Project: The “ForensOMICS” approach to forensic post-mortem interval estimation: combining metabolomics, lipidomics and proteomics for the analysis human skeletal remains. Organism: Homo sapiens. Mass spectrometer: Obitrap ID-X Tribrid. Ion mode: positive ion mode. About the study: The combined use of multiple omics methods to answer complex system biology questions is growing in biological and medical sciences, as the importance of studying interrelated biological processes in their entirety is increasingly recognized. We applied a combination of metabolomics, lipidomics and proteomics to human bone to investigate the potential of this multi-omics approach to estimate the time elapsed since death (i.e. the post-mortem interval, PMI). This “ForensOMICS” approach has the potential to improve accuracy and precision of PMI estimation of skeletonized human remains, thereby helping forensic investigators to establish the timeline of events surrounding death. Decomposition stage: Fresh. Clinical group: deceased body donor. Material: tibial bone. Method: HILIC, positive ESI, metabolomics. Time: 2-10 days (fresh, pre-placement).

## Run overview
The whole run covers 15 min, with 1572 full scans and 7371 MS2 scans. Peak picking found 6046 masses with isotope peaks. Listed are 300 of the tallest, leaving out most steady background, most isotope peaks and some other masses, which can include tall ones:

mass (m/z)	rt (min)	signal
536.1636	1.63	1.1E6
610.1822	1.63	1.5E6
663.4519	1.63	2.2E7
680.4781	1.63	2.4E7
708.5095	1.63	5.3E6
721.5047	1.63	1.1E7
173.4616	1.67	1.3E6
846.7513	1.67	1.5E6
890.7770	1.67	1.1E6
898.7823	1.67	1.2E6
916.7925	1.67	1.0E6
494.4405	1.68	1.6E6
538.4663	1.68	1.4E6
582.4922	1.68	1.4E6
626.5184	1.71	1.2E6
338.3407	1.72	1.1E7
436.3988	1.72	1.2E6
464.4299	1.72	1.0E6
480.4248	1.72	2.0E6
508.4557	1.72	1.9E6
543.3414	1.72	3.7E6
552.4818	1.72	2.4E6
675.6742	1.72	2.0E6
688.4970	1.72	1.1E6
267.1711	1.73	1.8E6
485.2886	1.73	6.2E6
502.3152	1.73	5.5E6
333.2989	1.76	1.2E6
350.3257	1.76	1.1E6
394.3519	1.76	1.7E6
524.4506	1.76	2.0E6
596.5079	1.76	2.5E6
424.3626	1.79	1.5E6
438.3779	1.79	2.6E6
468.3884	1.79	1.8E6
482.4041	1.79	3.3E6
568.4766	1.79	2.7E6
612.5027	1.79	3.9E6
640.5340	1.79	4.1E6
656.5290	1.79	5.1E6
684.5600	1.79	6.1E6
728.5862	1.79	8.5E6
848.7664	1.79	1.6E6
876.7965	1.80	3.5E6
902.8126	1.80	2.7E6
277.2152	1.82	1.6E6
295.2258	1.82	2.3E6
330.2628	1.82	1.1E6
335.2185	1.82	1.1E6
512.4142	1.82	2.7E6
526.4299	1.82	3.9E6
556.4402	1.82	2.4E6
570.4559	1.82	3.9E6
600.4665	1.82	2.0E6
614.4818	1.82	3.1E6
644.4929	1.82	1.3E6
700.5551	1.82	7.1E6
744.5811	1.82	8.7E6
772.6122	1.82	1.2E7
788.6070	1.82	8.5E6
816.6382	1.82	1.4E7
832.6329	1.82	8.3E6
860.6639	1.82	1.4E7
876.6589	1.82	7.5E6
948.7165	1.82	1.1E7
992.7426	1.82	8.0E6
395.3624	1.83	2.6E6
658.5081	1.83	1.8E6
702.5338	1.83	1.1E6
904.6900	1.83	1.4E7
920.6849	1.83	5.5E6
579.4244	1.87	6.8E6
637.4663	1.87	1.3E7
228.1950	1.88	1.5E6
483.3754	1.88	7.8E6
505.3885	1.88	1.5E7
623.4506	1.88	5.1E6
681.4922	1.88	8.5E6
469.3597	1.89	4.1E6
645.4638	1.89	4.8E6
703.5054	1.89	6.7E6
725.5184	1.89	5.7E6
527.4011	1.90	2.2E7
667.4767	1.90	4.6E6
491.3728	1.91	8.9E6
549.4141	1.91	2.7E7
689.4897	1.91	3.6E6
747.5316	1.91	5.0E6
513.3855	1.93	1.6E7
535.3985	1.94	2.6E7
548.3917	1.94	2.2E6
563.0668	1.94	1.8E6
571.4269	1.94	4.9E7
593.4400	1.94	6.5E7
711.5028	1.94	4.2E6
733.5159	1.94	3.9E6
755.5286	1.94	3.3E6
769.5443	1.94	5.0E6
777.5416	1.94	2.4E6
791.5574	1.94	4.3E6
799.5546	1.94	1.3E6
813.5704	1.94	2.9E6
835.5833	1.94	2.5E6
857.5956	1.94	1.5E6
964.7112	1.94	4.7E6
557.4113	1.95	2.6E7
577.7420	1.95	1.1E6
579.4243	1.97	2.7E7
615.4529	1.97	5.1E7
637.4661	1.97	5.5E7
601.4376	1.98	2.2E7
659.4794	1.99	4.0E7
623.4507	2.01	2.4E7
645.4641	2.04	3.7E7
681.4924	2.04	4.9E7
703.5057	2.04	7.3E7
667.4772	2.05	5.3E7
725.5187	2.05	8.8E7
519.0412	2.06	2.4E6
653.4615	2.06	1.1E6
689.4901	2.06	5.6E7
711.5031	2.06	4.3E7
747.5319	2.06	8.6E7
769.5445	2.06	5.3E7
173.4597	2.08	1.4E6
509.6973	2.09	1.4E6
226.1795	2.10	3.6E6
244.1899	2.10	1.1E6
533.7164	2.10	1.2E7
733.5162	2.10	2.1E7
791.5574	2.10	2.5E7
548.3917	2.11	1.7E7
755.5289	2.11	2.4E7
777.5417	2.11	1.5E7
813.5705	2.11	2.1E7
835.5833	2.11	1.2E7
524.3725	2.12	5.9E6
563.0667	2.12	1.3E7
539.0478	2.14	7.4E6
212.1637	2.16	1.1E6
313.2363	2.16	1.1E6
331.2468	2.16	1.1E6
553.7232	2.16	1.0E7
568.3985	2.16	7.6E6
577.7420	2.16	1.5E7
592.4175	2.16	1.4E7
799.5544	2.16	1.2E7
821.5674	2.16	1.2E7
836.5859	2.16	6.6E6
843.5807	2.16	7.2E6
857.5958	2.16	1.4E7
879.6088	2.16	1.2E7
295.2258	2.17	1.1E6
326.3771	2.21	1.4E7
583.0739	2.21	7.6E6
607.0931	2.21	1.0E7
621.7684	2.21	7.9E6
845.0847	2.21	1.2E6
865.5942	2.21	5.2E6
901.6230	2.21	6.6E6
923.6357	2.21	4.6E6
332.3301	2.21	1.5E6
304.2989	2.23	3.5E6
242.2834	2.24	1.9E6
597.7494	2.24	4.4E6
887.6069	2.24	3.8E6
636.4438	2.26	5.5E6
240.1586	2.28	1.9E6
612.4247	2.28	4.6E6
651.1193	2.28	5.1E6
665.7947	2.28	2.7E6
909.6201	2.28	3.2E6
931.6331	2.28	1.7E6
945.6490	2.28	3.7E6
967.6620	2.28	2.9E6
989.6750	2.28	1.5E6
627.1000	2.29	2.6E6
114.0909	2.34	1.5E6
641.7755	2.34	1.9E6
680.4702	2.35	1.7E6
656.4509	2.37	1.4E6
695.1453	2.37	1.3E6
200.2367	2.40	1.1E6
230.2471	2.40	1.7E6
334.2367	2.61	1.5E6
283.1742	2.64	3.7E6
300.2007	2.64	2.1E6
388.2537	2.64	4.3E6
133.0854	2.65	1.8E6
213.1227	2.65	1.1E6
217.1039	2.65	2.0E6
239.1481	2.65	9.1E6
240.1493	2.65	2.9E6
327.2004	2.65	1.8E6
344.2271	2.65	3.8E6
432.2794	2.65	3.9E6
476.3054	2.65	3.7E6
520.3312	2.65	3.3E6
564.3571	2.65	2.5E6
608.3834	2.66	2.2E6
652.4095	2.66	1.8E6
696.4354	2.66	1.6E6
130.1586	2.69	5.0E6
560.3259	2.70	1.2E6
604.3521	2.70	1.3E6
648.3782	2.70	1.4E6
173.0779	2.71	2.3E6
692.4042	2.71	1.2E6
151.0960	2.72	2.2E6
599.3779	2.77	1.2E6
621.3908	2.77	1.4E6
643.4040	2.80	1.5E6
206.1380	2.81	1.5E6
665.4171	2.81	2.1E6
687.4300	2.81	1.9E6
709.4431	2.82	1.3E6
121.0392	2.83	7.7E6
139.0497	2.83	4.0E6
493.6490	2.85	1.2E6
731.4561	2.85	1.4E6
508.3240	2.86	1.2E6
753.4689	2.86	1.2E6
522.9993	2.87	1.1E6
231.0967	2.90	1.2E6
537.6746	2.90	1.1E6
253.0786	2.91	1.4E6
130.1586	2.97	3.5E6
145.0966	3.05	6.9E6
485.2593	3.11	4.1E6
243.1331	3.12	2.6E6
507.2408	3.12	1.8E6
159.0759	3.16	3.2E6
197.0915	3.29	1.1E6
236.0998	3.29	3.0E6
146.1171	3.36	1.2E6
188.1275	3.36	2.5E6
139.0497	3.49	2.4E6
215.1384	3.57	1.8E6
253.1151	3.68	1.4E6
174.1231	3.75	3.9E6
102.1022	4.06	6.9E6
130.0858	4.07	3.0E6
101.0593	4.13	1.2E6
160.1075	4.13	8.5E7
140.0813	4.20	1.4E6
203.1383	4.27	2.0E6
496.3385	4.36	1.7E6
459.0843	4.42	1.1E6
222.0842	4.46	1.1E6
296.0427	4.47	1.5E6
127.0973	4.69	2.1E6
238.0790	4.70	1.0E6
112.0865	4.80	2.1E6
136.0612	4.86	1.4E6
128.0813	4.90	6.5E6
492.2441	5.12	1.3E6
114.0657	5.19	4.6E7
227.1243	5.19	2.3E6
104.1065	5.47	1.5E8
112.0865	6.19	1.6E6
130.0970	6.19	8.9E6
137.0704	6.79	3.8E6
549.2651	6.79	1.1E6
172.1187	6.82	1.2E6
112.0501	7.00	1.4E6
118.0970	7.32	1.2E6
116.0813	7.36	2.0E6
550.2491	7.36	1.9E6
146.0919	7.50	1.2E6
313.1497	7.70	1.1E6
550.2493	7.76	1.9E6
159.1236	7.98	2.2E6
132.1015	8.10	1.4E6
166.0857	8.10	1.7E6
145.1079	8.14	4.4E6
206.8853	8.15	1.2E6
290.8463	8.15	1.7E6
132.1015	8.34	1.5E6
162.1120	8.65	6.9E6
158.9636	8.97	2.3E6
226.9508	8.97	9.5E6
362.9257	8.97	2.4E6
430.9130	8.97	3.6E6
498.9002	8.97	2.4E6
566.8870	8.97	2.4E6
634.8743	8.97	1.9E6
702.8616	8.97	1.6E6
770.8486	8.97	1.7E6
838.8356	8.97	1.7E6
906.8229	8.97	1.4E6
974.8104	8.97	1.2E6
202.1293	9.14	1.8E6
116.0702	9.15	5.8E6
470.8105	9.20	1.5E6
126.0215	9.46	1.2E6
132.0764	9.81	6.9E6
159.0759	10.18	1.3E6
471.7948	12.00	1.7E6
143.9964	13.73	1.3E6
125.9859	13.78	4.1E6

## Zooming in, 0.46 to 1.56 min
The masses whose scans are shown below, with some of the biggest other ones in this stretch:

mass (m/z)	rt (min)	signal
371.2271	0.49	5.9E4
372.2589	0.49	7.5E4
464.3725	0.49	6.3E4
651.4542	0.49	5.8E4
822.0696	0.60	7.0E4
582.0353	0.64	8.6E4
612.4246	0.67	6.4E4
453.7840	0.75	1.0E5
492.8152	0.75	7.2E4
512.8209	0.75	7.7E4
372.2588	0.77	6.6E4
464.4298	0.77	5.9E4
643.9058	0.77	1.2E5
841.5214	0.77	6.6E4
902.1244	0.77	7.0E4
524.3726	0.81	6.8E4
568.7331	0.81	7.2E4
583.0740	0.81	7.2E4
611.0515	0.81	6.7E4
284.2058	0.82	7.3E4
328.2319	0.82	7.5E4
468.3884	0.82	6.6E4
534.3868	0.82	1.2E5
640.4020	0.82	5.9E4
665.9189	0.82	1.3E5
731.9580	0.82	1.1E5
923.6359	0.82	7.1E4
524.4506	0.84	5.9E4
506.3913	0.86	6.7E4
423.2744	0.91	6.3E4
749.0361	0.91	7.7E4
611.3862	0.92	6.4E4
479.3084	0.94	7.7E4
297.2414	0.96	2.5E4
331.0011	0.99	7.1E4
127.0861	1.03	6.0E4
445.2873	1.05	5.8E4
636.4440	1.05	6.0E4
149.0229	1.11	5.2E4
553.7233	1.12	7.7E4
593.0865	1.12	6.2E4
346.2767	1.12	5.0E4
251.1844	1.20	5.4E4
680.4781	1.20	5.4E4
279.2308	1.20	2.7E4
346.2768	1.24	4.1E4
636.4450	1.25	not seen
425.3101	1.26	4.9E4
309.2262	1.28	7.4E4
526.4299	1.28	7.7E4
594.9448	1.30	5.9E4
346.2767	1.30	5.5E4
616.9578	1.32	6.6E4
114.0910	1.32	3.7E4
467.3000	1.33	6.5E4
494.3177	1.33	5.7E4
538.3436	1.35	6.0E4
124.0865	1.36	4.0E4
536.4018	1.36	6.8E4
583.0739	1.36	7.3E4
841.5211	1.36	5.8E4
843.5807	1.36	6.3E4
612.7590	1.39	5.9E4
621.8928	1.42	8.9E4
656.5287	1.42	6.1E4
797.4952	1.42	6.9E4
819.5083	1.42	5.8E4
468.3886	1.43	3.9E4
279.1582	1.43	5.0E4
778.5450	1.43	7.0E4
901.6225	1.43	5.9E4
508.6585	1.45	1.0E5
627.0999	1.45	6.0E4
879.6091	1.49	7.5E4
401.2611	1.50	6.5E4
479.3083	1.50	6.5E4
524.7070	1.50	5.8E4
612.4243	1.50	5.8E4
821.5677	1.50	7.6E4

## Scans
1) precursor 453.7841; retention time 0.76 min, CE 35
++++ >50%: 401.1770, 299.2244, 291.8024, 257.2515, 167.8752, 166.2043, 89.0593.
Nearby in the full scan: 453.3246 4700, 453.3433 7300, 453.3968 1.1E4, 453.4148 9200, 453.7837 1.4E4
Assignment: Reads as inorganic or metal-containing ion. A better scan would help confirm this. The spectrum may be mixed.

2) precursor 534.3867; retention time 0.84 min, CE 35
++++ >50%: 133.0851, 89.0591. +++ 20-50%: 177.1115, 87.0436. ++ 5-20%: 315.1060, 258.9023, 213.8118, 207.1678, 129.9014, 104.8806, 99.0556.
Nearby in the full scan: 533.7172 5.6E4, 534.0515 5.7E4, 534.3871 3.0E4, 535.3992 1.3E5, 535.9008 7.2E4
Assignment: Not annotated. The spectrum may be mixed.

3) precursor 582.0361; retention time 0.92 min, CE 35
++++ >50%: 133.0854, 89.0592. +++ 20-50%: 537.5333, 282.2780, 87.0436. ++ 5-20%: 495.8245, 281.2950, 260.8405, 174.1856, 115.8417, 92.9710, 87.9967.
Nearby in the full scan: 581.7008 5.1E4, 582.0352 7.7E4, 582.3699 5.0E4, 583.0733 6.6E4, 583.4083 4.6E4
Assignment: Unknown. The spectrum may be mixed.

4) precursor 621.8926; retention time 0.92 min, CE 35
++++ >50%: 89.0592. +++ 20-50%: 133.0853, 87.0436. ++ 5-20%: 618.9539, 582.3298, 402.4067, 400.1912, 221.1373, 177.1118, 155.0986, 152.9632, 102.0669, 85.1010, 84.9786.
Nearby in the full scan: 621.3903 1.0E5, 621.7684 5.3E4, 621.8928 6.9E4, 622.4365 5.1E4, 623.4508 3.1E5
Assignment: No confident match or formula. The spectrum may be mixed.

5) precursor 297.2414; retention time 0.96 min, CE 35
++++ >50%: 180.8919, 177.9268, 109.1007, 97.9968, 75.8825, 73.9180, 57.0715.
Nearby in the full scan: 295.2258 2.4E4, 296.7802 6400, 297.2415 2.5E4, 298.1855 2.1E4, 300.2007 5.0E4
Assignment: Ion formula probably C18H33O3+. Some main peaks are unassigned, so the spectrum may be mixed.

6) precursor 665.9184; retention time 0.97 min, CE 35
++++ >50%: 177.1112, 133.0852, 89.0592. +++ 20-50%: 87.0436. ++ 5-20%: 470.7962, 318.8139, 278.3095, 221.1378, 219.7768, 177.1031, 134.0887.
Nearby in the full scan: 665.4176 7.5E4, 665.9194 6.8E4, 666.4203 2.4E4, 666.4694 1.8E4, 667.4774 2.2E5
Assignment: Not annotated. The spectrum may be mixed.

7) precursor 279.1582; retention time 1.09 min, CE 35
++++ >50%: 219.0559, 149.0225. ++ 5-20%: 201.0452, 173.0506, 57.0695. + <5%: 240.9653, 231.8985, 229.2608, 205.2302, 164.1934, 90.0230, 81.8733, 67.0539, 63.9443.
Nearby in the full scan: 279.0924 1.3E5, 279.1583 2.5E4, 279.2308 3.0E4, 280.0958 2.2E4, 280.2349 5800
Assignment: Composition C16H23O4+; not identified further. The spectrum may be mixed.

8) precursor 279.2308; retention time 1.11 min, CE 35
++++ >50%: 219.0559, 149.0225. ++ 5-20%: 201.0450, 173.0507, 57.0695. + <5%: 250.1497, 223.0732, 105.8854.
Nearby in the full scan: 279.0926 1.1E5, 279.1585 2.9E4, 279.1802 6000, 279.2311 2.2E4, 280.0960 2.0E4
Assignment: Ion formula probably C18H31O2+. This ion alone may not settle the call. Some main peaks are unassigned, so the spectrum may be mixed. The spectrum may be mixed.

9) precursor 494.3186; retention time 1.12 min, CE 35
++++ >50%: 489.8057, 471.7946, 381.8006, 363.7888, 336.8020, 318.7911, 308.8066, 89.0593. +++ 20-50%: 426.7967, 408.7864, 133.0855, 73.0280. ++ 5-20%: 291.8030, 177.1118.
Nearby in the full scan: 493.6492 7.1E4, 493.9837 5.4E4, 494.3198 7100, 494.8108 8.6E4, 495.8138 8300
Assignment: Unassigned. The spectrum may be mixed.

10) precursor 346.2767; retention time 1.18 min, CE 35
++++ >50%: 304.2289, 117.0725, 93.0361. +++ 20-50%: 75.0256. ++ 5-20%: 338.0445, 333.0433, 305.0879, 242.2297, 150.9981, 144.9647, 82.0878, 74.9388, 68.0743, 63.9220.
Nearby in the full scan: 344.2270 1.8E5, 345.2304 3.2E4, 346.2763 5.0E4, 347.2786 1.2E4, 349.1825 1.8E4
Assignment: Losses from the precursor: C3H6 to 304.2289. Ranked ion formulas (unconfirmed): C19H40NO2S+, score 0.20.

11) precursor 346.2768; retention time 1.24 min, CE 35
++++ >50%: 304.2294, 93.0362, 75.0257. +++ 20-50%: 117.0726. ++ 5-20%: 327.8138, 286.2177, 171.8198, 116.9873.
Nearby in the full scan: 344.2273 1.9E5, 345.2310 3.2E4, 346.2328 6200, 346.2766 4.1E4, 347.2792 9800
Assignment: Losses from the precursor: C3H6 to 304.2294. Ranked ion formulas (unconfirmed): C19H40NO2S+, score 0.18.

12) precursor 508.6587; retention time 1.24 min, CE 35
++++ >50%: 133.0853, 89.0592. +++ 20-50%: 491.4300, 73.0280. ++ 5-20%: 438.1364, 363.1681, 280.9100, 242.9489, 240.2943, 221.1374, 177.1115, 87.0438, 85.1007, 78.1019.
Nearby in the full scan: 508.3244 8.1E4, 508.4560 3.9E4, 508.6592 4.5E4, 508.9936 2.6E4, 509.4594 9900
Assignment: Unknown. The spectrum may be mixed.

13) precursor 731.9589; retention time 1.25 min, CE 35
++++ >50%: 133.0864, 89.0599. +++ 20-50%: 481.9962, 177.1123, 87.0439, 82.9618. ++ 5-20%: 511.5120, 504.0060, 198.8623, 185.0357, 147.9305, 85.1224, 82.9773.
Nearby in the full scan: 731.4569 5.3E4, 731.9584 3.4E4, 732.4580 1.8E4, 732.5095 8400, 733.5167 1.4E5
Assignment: Unassigned. The spectrum may be mixed.

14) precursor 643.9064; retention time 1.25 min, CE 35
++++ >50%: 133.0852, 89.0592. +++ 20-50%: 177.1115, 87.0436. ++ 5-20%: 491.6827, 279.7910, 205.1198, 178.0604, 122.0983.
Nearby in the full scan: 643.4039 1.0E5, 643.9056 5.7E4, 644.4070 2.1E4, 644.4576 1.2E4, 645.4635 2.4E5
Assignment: No annotation. The spectrum may be mixed.

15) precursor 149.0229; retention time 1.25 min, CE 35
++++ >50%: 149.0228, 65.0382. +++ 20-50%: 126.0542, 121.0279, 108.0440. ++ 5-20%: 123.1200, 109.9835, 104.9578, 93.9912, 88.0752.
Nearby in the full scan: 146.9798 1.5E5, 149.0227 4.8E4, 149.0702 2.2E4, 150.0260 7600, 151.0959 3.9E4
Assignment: Losses from the precursor: CO to 121.0279. Composition C8H5O3+; not identified further. Possibly formed in the source.

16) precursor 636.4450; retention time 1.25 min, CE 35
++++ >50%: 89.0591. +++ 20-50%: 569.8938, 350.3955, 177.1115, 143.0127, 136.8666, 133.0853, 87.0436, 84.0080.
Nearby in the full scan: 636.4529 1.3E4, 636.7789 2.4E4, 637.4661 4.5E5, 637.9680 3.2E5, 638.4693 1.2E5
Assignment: Ranked ion formulas (unconfirmed): C36H62NO8+, score 0.63.

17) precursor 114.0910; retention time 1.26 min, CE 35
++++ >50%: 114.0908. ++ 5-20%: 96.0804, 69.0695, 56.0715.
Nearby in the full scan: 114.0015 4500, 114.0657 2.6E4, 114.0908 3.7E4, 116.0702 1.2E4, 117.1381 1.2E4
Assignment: Losses from the precursor: H2O to 96.0804, CH3NO to 69.0695. C6H12NO+; most likely C6H11NO as [M+H]+. No structure assigned.
Possible structures for C6H11NO [M+H]+ (probability):
  Caprolactam, OC1=NCCCCC1 (0.36)
  Cyclohexanone oxime, ON=C1CCCCC1 (0.07)
  5-propyl-4,5-dihydro-1,3-oxazole, CCCC1CN=CO1 (0.07)
  other (0.50)

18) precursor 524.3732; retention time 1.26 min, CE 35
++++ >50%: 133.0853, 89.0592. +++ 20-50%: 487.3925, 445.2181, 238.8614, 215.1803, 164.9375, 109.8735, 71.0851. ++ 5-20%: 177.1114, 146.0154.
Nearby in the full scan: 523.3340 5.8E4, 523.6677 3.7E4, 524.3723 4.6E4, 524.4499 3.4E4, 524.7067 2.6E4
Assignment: Not annotated. The spectrum may be mixed.

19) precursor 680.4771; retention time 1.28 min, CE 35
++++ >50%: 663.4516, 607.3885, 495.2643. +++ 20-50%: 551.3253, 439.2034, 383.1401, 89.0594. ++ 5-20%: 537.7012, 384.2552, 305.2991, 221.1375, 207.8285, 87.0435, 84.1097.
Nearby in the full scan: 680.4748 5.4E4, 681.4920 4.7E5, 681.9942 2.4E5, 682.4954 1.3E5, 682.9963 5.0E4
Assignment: Tentatively Tris(2,4-di-tert-butylphenyl)phosphate, CC(C)(C)c1ccc(OP(=O)(Oc2ccc(C(C)(C)C)cc2C(C)(C)C)Oc2ccc(C(C)(C)C)cc2C(C)(C)C)c(C(C)(C)C)c1 (C42H63O4P, [M+NH4]+). Likely class: Organic phosphoric acids and derivatives.
Possible structures for C42H63O4P [M+NH4]+ (probability):
  Tris(2,4-di-tert-butylphenyl)phosphate, CC(C)(C)c1ccc(OP(=O)(Oc2ccc(C(C)(C)C)cc2C(C)(C)C)Oc2ccc(C(C)(C)C)cc2C(C)(C)C)c(C(C)(C)C)c1 (0.50)
  other (0.50)

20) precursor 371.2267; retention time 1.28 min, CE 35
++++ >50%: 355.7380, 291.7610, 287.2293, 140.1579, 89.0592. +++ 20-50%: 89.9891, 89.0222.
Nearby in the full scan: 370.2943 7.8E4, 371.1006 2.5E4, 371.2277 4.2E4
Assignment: Composition C16H35O9+; not identified further. A better scan would help confirm this. Some main peaks are unassigned, so the spectrum may be mixed.

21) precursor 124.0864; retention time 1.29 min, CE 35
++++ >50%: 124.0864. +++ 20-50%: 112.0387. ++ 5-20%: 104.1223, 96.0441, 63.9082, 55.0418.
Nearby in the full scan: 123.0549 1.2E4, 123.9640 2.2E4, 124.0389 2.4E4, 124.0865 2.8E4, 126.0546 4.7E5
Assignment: Ion formula probably C6H10N3+. The spectrum may be mixed.

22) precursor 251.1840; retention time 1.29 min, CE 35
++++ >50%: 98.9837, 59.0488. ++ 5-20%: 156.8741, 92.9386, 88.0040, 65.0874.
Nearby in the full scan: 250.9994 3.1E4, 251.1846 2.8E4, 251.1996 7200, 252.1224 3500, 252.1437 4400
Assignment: Composition C12H27O5+; not identified further. A better scan would help confirm this. Some main peaks are unassigned, so the spectrum may be mixed. The spectrum may be mixed.

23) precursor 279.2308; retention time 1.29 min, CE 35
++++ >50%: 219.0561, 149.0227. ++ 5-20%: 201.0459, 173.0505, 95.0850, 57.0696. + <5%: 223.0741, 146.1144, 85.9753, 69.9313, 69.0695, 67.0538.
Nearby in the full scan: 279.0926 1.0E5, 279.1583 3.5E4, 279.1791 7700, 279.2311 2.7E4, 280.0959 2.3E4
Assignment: Ion formula probably C18H31O2+. This ion alone may not settle the call. Some main peaks are unassigned, so the spectrum may be mixed. The spectrum may be mixed.

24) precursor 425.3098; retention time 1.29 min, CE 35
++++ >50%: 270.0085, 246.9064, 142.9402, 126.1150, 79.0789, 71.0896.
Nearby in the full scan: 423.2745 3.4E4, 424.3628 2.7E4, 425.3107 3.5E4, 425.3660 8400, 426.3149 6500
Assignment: Ion formula probably C21H45O8+. A better scan would help confirm this. Some main peaks are unassigned, so the spectrum may be mixed.

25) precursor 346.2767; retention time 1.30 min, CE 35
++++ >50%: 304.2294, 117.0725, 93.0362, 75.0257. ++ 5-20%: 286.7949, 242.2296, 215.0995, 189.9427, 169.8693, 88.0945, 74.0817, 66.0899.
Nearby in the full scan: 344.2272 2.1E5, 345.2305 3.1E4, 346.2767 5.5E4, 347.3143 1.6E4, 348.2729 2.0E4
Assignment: Losses from the precursor: C3H6 to 304.2294. Ranked ion formulas (unconfirmed): C19H40NO2S+, score 0.12.

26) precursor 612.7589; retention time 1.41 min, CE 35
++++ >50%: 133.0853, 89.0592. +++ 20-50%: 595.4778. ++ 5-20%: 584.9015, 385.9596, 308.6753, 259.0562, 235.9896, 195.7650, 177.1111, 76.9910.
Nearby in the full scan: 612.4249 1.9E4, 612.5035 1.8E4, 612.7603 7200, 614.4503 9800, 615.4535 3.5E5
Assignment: Unknown. The spectrum may be mixed.

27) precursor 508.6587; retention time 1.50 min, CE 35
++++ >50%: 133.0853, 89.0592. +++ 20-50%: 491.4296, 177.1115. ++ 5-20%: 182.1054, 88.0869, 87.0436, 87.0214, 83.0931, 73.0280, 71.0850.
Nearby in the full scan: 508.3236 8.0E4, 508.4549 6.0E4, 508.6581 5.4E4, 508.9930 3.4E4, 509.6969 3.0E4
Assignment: No confident match or formula. The spectrum may be mixed.

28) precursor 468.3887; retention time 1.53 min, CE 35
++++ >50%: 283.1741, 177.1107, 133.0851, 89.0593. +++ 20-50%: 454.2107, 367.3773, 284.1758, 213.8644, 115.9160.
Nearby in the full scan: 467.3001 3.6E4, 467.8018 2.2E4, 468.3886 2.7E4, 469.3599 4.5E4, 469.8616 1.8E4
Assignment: C24H54NO7+; most likely C24H50O7 as [M+NH4]+. No structure assigned. Likely class: Organooxygen compounds.
Possible structures for C24H50O7 [M+NH4]+ (probability):
  Hexaethylene glycol monododecyl ether, CCCCCCCCCCCCOCCOCCOCCOCCOCCOCCO (0.14)
  CCCCCCCCCCC(C)OCCOCCOCCOCCOCCOCCO (in silico) (0.10)
  CC(C)CC(C)CC(CC(C)C)OCCOCCOCCOCCOCCOCCO (0.05)
  other (0.71)

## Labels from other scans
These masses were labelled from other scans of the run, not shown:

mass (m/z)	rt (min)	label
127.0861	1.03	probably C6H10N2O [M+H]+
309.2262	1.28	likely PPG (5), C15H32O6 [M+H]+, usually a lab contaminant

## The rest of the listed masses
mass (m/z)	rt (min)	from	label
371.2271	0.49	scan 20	probably C16H35O9+ (the spectrum may be mixed)
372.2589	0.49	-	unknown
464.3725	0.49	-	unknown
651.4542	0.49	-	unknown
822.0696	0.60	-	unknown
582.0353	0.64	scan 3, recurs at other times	unknown (perhaps background, or a peak's tail)
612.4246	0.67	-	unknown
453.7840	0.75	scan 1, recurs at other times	probably an inorganic or metal-containing ion (perhaps background, or a peak's tail)
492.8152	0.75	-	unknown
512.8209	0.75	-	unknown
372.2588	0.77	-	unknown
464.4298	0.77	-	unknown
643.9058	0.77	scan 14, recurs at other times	unknown (perhaps background, or a peak's tail)
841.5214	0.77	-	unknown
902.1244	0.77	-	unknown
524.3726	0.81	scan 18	unknown
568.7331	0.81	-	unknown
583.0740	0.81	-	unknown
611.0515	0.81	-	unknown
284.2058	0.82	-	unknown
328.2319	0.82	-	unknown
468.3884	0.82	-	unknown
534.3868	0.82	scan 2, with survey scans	probably an isotope peak of 534.0508
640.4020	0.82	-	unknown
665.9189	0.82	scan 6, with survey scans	probably an isotope peak of 665.4172
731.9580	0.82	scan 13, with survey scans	probably an isotope peak of 731.4564
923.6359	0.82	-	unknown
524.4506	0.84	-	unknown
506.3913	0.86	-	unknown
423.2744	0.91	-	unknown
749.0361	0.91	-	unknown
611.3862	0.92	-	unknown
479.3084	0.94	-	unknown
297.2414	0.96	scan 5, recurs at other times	tentatively C18H33O3+ (the spectrum may be mixed) (perhaps background, or a peak's tail)
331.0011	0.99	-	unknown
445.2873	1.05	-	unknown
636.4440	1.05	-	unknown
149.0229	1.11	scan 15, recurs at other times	probably C8H5O3+ (perhaps background, or a peak's tail)
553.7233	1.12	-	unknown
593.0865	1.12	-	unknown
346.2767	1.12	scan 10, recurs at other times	unknown (perhaps background, or a peak's tail)
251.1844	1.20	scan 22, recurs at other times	probably C12H27O5+ (the spectrum may be mixed) (perhaps background, or a peak's tail)
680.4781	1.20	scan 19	tentatively Tris(2,4-di-tert-butylphenyl)phosphate, C42H63O4P [M+NH4]+, usually a lab contaminant
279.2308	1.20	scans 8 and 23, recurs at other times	tentatively C18H31O2+ (the spectrum may be mixed) (perhaps background, or a peak's tail)
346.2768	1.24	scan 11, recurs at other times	unknown (perhaps background, or a peak's tail)
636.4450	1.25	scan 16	unknown
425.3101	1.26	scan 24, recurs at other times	tentatively C21H45O8+ (the spectrum may be mixed) (perhaps background, or a peak's tail)
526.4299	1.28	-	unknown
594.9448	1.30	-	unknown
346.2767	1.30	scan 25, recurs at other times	unknown (perhaps background, or a peak's tail)
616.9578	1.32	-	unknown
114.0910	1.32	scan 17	probably C6H11NO [M+H]+
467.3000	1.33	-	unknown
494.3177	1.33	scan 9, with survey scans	probably an isotope peak of 493.6491
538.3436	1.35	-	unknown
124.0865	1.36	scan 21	tentatively C6H10N3+ (the spectrum may be mixed)
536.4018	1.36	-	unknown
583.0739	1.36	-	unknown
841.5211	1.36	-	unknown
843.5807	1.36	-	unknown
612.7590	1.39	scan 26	unknown
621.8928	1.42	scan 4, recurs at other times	unknown (perhaps background, or a peak's tail)
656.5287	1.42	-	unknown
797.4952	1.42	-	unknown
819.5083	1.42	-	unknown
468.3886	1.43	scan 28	probably C24H50O7 [M+NH4]+
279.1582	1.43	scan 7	probably C16H23O4+ (the spectrum may be mixed)
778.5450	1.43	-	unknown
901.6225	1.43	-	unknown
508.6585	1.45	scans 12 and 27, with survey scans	probably an isotope peak of 508.3242
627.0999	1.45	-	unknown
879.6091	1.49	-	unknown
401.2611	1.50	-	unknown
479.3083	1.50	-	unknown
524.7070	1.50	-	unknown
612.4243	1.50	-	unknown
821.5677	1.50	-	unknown